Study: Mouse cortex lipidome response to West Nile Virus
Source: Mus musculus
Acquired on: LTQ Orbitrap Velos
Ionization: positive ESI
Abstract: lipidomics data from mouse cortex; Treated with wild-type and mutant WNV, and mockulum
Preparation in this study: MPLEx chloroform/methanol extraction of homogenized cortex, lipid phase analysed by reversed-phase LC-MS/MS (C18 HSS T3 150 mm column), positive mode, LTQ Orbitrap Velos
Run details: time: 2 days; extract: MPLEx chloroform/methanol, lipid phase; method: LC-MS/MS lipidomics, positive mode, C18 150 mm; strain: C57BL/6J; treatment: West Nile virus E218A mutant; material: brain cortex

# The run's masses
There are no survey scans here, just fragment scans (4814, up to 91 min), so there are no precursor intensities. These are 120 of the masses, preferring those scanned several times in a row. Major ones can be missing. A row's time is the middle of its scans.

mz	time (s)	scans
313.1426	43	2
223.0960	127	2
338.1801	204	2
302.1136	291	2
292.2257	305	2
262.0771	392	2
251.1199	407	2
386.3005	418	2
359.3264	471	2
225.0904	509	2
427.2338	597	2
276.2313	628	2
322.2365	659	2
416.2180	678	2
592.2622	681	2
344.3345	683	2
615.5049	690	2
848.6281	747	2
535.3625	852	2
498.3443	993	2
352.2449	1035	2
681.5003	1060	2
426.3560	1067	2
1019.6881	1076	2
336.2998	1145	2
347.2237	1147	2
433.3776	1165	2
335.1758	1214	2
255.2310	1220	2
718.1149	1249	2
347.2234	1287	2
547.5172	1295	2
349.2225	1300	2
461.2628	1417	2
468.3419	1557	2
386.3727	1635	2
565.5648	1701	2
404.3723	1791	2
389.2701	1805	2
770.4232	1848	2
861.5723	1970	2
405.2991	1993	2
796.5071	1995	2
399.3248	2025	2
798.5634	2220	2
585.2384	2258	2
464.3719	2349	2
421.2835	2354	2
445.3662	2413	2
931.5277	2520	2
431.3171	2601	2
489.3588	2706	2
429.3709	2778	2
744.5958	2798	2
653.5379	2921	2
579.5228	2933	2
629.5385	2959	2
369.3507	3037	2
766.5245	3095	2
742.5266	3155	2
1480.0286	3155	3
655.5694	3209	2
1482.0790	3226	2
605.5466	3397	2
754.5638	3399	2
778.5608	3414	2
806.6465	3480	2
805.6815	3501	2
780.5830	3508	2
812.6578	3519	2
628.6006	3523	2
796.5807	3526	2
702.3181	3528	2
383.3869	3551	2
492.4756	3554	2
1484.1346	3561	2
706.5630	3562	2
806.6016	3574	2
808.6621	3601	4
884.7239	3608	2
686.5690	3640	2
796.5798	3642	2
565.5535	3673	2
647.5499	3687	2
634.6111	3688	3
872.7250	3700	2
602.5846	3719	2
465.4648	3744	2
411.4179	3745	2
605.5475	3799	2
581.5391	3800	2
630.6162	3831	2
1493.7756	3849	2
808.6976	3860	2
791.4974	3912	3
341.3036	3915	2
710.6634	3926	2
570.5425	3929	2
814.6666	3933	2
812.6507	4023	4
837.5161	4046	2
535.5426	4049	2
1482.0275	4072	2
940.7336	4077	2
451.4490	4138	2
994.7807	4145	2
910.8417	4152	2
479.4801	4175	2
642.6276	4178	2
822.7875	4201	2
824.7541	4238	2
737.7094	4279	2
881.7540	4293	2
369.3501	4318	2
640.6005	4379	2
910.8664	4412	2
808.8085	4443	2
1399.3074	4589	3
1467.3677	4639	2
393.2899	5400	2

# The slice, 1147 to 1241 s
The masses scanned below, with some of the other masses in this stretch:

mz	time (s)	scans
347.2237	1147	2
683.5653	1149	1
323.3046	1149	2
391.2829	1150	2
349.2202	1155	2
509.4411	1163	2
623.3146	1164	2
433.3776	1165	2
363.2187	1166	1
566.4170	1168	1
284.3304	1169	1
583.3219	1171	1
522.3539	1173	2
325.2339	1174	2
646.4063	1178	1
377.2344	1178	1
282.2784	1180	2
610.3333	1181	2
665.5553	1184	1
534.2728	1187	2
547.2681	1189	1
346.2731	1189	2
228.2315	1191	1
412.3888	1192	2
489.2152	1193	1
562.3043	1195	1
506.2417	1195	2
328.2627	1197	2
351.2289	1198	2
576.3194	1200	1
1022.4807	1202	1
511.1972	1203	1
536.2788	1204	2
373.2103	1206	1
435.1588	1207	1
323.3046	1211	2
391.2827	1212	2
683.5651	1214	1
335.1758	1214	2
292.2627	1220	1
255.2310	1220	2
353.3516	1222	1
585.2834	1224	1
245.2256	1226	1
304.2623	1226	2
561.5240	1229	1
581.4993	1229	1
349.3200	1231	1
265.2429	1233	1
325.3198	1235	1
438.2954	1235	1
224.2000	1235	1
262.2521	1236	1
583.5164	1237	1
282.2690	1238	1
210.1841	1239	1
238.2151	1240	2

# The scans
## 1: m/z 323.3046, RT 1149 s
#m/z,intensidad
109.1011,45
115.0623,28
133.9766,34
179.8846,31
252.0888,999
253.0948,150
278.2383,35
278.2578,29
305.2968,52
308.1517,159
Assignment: Composition C20H39N2O+; not identified further. A better scan would help confirm this.

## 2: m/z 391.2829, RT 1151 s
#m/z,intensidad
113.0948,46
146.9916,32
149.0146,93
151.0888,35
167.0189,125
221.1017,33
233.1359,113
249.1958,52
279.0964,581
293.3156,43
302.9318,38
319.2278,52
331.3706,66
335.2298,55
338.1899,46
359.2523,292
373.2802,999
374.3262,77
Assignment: Ion formula probably C24H39O4+. Some main peaks are unassigned, so the spectrum may be mixed.

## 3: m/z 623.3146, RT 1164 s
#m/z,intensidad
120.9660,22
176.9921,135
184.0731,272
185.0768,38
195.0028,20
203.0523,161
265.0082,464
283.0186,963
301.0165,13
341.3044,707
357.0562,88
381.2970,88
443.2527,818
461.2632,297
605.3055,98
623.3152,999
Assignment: Probably LPI 18:0, C27H53O12P, as [M+Na]+. Estimated probability 0.74.
Assigned peaks: 623.3152: C27H53NaO12P+ precursor; 605.3055: C27H51NaO11P+; 461.2632: C21H43NaO7P+; 443.2527: C21H41NaO6P+; 381.2970: C21H42NaO4+; 341.3044: C21H41O3+; 283.0186: C6H13NaO9P+; 265.0082: C6H11NaO8P+; 203.0523: C6H12NaO6+; 176.9921: C3H7NaO5P+

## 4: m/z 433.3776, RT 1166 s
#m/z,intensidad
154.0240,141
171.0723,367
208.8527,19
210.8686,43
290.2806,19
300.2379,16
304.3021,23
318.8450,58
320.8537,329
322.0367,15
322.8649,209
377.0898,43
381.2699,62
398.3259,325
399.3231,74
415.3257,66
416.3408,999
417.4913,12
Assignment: Ion formula probably C27H49N2O2+. A better scan would help confirm this.

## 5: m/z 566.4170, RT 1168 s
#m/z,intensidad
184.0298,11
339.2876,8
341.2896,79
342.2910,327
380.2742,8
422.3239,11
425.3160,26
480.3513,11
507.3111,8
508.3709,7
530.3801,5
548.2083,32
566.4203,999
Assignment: Tentatively the lipid PE O-24:0 (C29H60NO7P, [M+H]+). A better scan would help confirm this. Estimated probability 0.69.

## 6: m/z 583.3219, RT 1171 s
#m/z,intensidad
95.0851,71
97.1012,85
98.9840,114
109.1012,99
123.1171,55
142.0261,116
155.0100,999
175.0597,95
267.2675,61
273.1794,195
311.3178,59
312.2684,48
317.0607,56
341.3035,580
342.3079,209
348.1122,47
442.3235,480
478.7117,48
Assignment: Composition C27H52O11P+; not identified further. Estimated probability 0.91. Class: Glycerophospholipids.
Assigned peaks: 341.3035: C21H41O3+; 267.2675: C18H35O+; 175.0597: C7H11O5+; 155.0100: C3H8O5P+; 142.0261: C6H6O4+•; 123.1171: C9H15+; 109.1012: C8H13+; 98.9840: H4O4P+; 97.1012: C7H13+; 95.0851: C7H11+

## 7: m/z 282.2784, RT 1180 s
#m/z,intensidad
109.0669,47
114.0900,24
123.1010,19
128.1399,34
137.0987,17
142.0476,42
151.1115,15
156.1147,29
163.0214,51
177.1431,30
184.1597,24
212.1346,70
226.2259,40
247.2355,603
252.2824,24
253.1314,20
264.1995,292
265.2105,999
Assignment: Ion formula probably C18H36NO+. A better scan would help confirm this. Some main peaks are unassigned, so the spectrum may be mixed.

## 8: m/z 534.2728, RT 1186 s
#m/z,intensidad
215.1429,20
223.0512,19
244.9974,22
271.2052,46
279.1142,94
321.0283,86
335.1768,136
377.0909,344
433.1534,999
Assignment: Ion formula probably C34H36N3O3+. A better scan would help confirm this. Estimated probability 0.74.
Assigned peaks: 433.1534: C28H21N2O3+; 377.0909: C24H13N2O3+; 335.1768: C21H23N2O2+; 271.2052: C19H27O+

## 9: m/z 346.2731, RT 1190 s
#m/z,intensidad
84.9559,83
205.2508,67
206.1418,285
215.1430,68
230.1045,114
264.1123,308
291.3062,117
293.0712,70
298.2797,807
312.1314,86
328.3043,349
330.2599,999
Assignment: Ion formula probably C22H36NO2+. A better scan would help confirm this. Some main peaks are unassigned, so the spectrum may be mixed.

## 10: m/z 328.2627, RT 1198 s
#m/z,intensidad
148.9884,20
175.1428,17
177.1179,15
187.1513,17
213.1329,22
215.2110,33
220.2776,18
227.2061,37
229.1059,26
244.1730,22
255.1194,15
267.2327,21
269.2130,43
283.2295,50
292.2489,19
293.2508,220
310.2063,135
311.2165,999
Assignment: Ion formula probably C22H34NO+. A better scan would help confirm this. Some main peaks are unassigned, so the spectrum may be mixed.

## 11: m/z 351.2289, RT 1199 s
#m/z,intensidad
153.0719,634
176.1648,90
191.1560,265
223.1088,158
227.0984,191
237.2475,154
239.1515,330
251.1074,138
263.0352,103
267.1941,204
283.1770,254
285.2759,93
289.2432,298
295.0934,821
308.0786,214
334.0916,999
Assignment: Ion formula probably C22H32NaO2+. Another ion of the same compound would help confirm this.

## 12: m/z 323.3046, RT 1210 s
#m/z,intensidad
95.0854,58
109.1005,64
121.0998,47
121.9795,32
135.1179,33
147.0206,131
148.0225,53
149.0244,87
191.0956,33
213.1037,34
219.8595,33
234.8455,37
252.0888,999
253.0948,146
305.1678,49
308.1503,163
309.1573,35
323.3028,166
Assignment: Ion formula probably C20H39N2O+. A better scan would help confirm this.

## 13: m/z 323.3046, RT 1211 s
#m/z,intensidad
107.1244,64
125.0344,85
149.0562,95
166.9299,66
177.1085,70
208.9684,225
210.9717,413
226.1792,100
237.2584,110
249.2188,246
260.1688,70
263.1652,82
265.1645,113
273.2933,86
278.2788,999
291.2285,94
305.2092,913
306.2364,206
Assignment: Ion formula probably C20H39N2O+. A better scan would help confirm this. Some main peaks are unassigned, so the spectrum may be mixed.

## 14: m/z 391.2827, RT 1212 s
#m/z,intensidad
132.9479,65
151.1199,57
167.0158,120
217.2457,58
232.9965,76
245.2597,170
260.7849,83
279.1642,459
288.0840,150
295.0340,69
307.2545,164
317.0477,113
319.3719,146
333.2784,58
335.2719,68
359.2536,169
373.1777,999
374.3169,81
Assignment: Ion formula probably C24H39O4+. Some main peaks are unassigned, so the spectrum may be mixed.

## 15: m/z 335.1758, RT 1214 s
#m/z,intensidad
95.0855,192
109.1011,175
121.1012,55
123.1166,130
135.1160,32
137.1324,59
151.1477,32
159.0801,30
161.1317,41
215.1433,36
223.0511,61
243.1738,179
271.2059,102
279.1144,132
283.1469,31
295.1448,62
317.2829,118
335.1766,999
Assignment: Neutral losses: C4H8 to 279.1144. By mass alone: 161.1317 C12H17+, 151.1477 C11H19+, 137.1324 C10H17+, 135.1160 C10H15+, 123.1166 C9H15+, 121.1012 C9H13+, 109.1011 C8H13+, 95.0855 C7H11+. Formula candidates: C20H28ClO2+ 0.24. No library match.

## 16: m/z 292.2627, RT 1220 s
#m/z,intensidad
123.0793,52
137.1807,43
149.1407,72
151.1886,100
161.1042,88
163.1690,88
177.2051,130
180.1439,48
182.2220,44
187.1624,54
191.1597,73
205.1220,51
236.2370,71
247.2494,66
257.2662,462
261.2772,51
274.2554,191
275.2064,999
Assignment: Ion formula probably C19H34NO+. Some main peaks are unassigned, so the spectrum may be mixed.

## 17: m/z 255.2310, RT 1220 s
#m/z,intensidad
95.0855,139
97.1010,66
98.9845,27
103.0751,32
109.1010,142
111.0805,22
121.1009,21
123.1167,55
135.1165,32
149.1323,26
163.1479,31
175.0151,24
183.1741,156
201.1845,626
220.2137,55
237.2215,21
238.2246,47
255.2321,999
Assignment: Composition C16H31O2+; not identified further. Estimated probability 0.99.
Assigned peaks: 255.2321: C16H31O2+ precursor; 201.1845: C12H25O2+; 183.1741: C12H23O+; 135.1165: C10H15+; 123.1167: C9H15+; 109.1010: C8H13+; 103.0751: C5H11O2+; 97.1010: C7H13+; 95.0855: C7H11+

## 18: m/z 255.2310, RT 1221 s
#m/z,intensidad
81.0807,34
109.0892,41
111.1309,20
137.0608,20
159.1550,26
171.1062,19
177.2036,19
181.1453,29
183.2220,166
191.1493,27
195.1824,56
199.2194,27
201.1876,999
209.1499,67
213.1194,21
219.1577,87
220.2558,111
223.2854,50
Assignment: Ion formula probably C16H31O2+. A better scan would help confirm this. Some main peaks are unassigned, so the spectrum may be mixed.

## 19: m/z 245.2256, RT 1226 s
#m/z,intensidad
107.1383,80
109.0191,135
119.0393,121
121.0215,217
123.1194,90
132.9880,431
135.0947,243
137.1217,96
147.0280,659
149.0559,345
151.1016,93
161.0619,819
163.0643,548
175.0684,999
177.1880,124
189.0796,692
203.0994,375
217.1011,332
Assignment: Composition C18H29+; not identified further. A better scan would help confirm this. Some main peaks are unassigned, so the spectrum may be mixed.

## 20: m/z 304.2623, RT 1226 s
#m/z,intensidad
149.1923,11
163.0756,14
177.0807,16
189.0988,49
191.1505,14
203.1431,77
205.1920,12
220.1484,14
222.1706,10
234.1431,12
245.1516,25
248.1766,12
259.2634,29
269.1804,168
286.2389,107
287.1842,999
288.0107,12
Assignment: Composition C20H34NO+; not identified further. A better scan would help confirm this. Some main peaks are unassigned, so the spectrum may be mixed.

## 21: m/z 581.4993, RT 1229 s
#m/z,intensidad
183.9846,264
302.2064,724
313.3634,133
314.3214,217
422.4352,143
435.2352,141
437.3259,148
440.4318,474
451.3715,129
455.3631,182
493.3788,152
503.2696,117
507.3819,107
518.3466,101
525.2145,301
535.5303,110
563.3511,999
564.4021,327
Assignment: Ion formula probably C36H66N2NaO2+. Another ion of the same compound would help confirm this.

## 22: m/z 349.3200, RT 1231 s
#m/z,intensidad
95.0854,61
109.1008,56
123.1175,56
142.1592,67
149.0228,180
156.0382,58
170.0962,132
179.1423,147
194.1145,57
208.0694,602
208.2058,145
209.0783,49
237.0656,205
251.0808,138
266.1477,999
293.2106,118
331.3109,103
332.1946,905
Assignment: Neutral losses: H2O to 331.3109. By mass alone: 142.1592 C9H20N+, 123.1175 C9H15+, 109.1008 C8H13+, 95.0854 C7H11+. Formula: undetermined. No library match.

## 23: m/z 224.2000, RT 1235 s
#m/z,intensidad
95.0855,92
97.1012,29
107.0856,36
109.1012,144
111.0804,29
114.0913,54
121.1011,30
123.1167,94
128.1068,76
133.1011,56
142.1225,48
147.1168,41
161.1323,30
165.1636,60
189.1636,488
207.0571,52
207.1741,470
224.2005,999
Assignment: Tentatively the lipid FA 14:2 amide (C14H25NO, [M+H]+). Estimated probability 0.72.
Assigned peaks: 224.2005: C14H26NO+ precursor; 207.1741: C14H23O+; 189.1636: C14H21+; 165.1636: C12H21+; 161.1323: C12H17+; 147.1168: C11H15+; 142.1225: C8H16NO+; 128.1068: C7H14NO+; 123.1167: C9H15+; 121.1011: C9H13+; 114.0913: C6H12NO+; 111.0804: C7H11O+; 109.1012: C8H13+; 107.0856: C8H11+; 97.1012: C7H13+; 95.0855: C7H11+

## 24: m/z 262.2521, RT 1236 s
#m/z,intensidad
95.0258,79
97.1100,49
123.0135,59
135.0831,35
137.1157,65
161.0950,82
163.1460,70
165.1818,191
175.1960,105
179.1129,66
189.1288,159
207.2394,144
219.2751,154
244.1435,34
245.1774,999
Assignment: Ion formula probably C18H32N+. Another ion of the same compound would help confirm this. Some main peaks are unassigned, so the spectrum may be mixed.

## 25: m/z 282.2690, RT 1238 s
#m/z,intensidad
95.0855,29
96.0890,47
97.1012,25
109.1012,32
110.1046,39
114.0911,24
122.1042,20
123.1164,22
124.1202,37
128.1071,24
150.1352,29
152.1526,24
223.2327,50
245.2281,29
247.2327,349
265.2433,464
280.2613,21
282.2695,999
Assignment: Neutral losses: NH3 to 265.2433, H2O + NH3 to 247.2327. Formula: undetermined. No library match.

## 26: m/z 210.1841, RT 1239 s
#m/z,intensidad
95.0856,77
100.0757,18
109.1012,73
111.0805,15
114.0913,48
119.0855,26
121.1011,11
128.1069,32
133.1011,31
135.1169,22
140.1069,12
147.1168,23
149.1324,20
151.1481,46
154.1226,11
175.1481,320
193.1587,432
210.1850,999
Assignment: Tentatively the lipid FA 13:2 amide (C13H23NO, [M+H]+). Estimated probability 0.68.
Assigned peaks: 210.1850: C13H24NO+ precursor; 193.1587: C13H21O+; 175.1481: C13H19+; 151.1481: C11H19+; 149.1324: C11H17+; 147.1168: C11H15+; 135.1169: C10H15+; 133.1011: C10H13+; 128.1069: C7H14NO+; 114.0913: C6H12NO+; 109.1012: C8H13+; 100.0757: C5H10NO+; 95.0856: C7H11+

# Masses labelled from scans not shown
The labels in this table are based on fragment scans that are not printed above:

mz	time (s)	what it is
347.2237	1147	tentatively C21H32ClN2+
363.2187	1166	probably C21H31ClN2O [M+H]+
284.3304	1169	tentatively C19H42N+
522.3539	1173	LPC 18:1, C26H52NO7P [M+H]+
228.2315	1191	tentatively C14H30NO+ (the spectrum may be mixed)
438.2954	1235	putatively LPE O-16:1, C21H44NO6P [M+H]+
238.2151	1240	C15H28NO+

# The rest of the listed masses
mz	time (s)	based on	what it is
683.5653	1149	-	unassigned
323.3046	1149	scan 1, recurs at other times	probably C20H39N2O+ (perhaps background, or a peak's tail)
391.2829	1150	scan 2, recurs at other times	tentatively C24H39O4+ (the spectrum may be mixed) (perhaps background, or a peak's tail)
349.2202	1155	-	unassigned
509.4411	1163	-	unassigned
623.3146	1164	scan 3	likely LPI 18:0, C27H53O12P [M+Na]+
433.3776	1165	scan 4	tentatively C27H49N2O2+
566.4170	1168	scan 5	tentatively PE O-24:0, C29H60NO7P [M+H]+
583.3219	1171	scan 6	C27H52O11P+
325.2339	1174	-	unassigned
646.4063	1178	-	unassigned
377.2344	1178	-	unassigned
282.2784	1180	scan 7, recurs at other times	tentatively C18H36NO+ (the spectrum may be mixed) (perhaps background, or a peak's tail)
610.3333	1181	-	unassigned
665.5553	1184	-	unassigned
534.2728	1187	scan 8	tentatively C34H36N3O3+
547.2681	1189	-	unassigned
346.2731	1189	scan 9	tentatively C22H36NO2+ (the spectrum may be mixed)
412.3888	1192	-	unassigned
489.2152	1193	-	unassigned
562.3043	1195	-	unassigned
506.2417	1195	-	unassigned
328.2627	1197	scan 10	tentatively C22H34NO+ (the spectrum may be mixed)
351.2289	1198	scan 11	tentatively C22H32NaO2+
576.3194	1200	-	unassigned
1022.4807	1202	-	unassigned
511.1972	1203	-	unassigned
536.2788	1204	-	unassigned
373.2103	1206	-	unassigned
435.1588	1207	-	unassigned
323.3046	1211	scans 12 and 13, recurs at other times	tentatively C20H39N2O+ (perhaps background, or a peak's tail)
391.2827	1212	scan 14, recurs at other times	tentatively C24H39O4+ (the spectrum may be mixed) (perhaps background, or a peak's tail)
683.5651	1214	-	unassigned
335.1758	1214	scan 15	unassigned
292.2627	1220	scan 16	tentatively C19H34NO+ (the spectrum may be mixed)
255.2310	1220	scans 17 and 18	C16H31O2+
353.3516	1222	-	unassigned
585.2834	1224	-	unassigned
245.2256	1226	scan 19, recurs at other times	probably C18H29+ (the spectrum may be mixed) (perhaps background, or a peak's tail)
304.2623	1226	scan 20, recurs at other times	probably C20H34NO+ (the spectrum may be mixed) (perhaps background, or a peak's tail)
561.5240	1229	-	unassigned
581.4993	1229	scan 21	tentatively C36H66N2NaO2+
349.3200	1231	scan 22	unassigned
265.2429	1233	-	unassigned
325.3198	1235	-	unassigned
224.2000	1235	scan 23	tentatively FA 14:2 amide, C14H25NO [M+H]+
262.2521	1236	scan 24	tentatively C18H32N+ (the spectrum may be mixed)
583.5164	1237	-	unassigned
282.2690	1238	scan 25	unassigned
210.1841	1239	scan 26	tentatively FA 13:2 amide, C13H23NO [M+H]+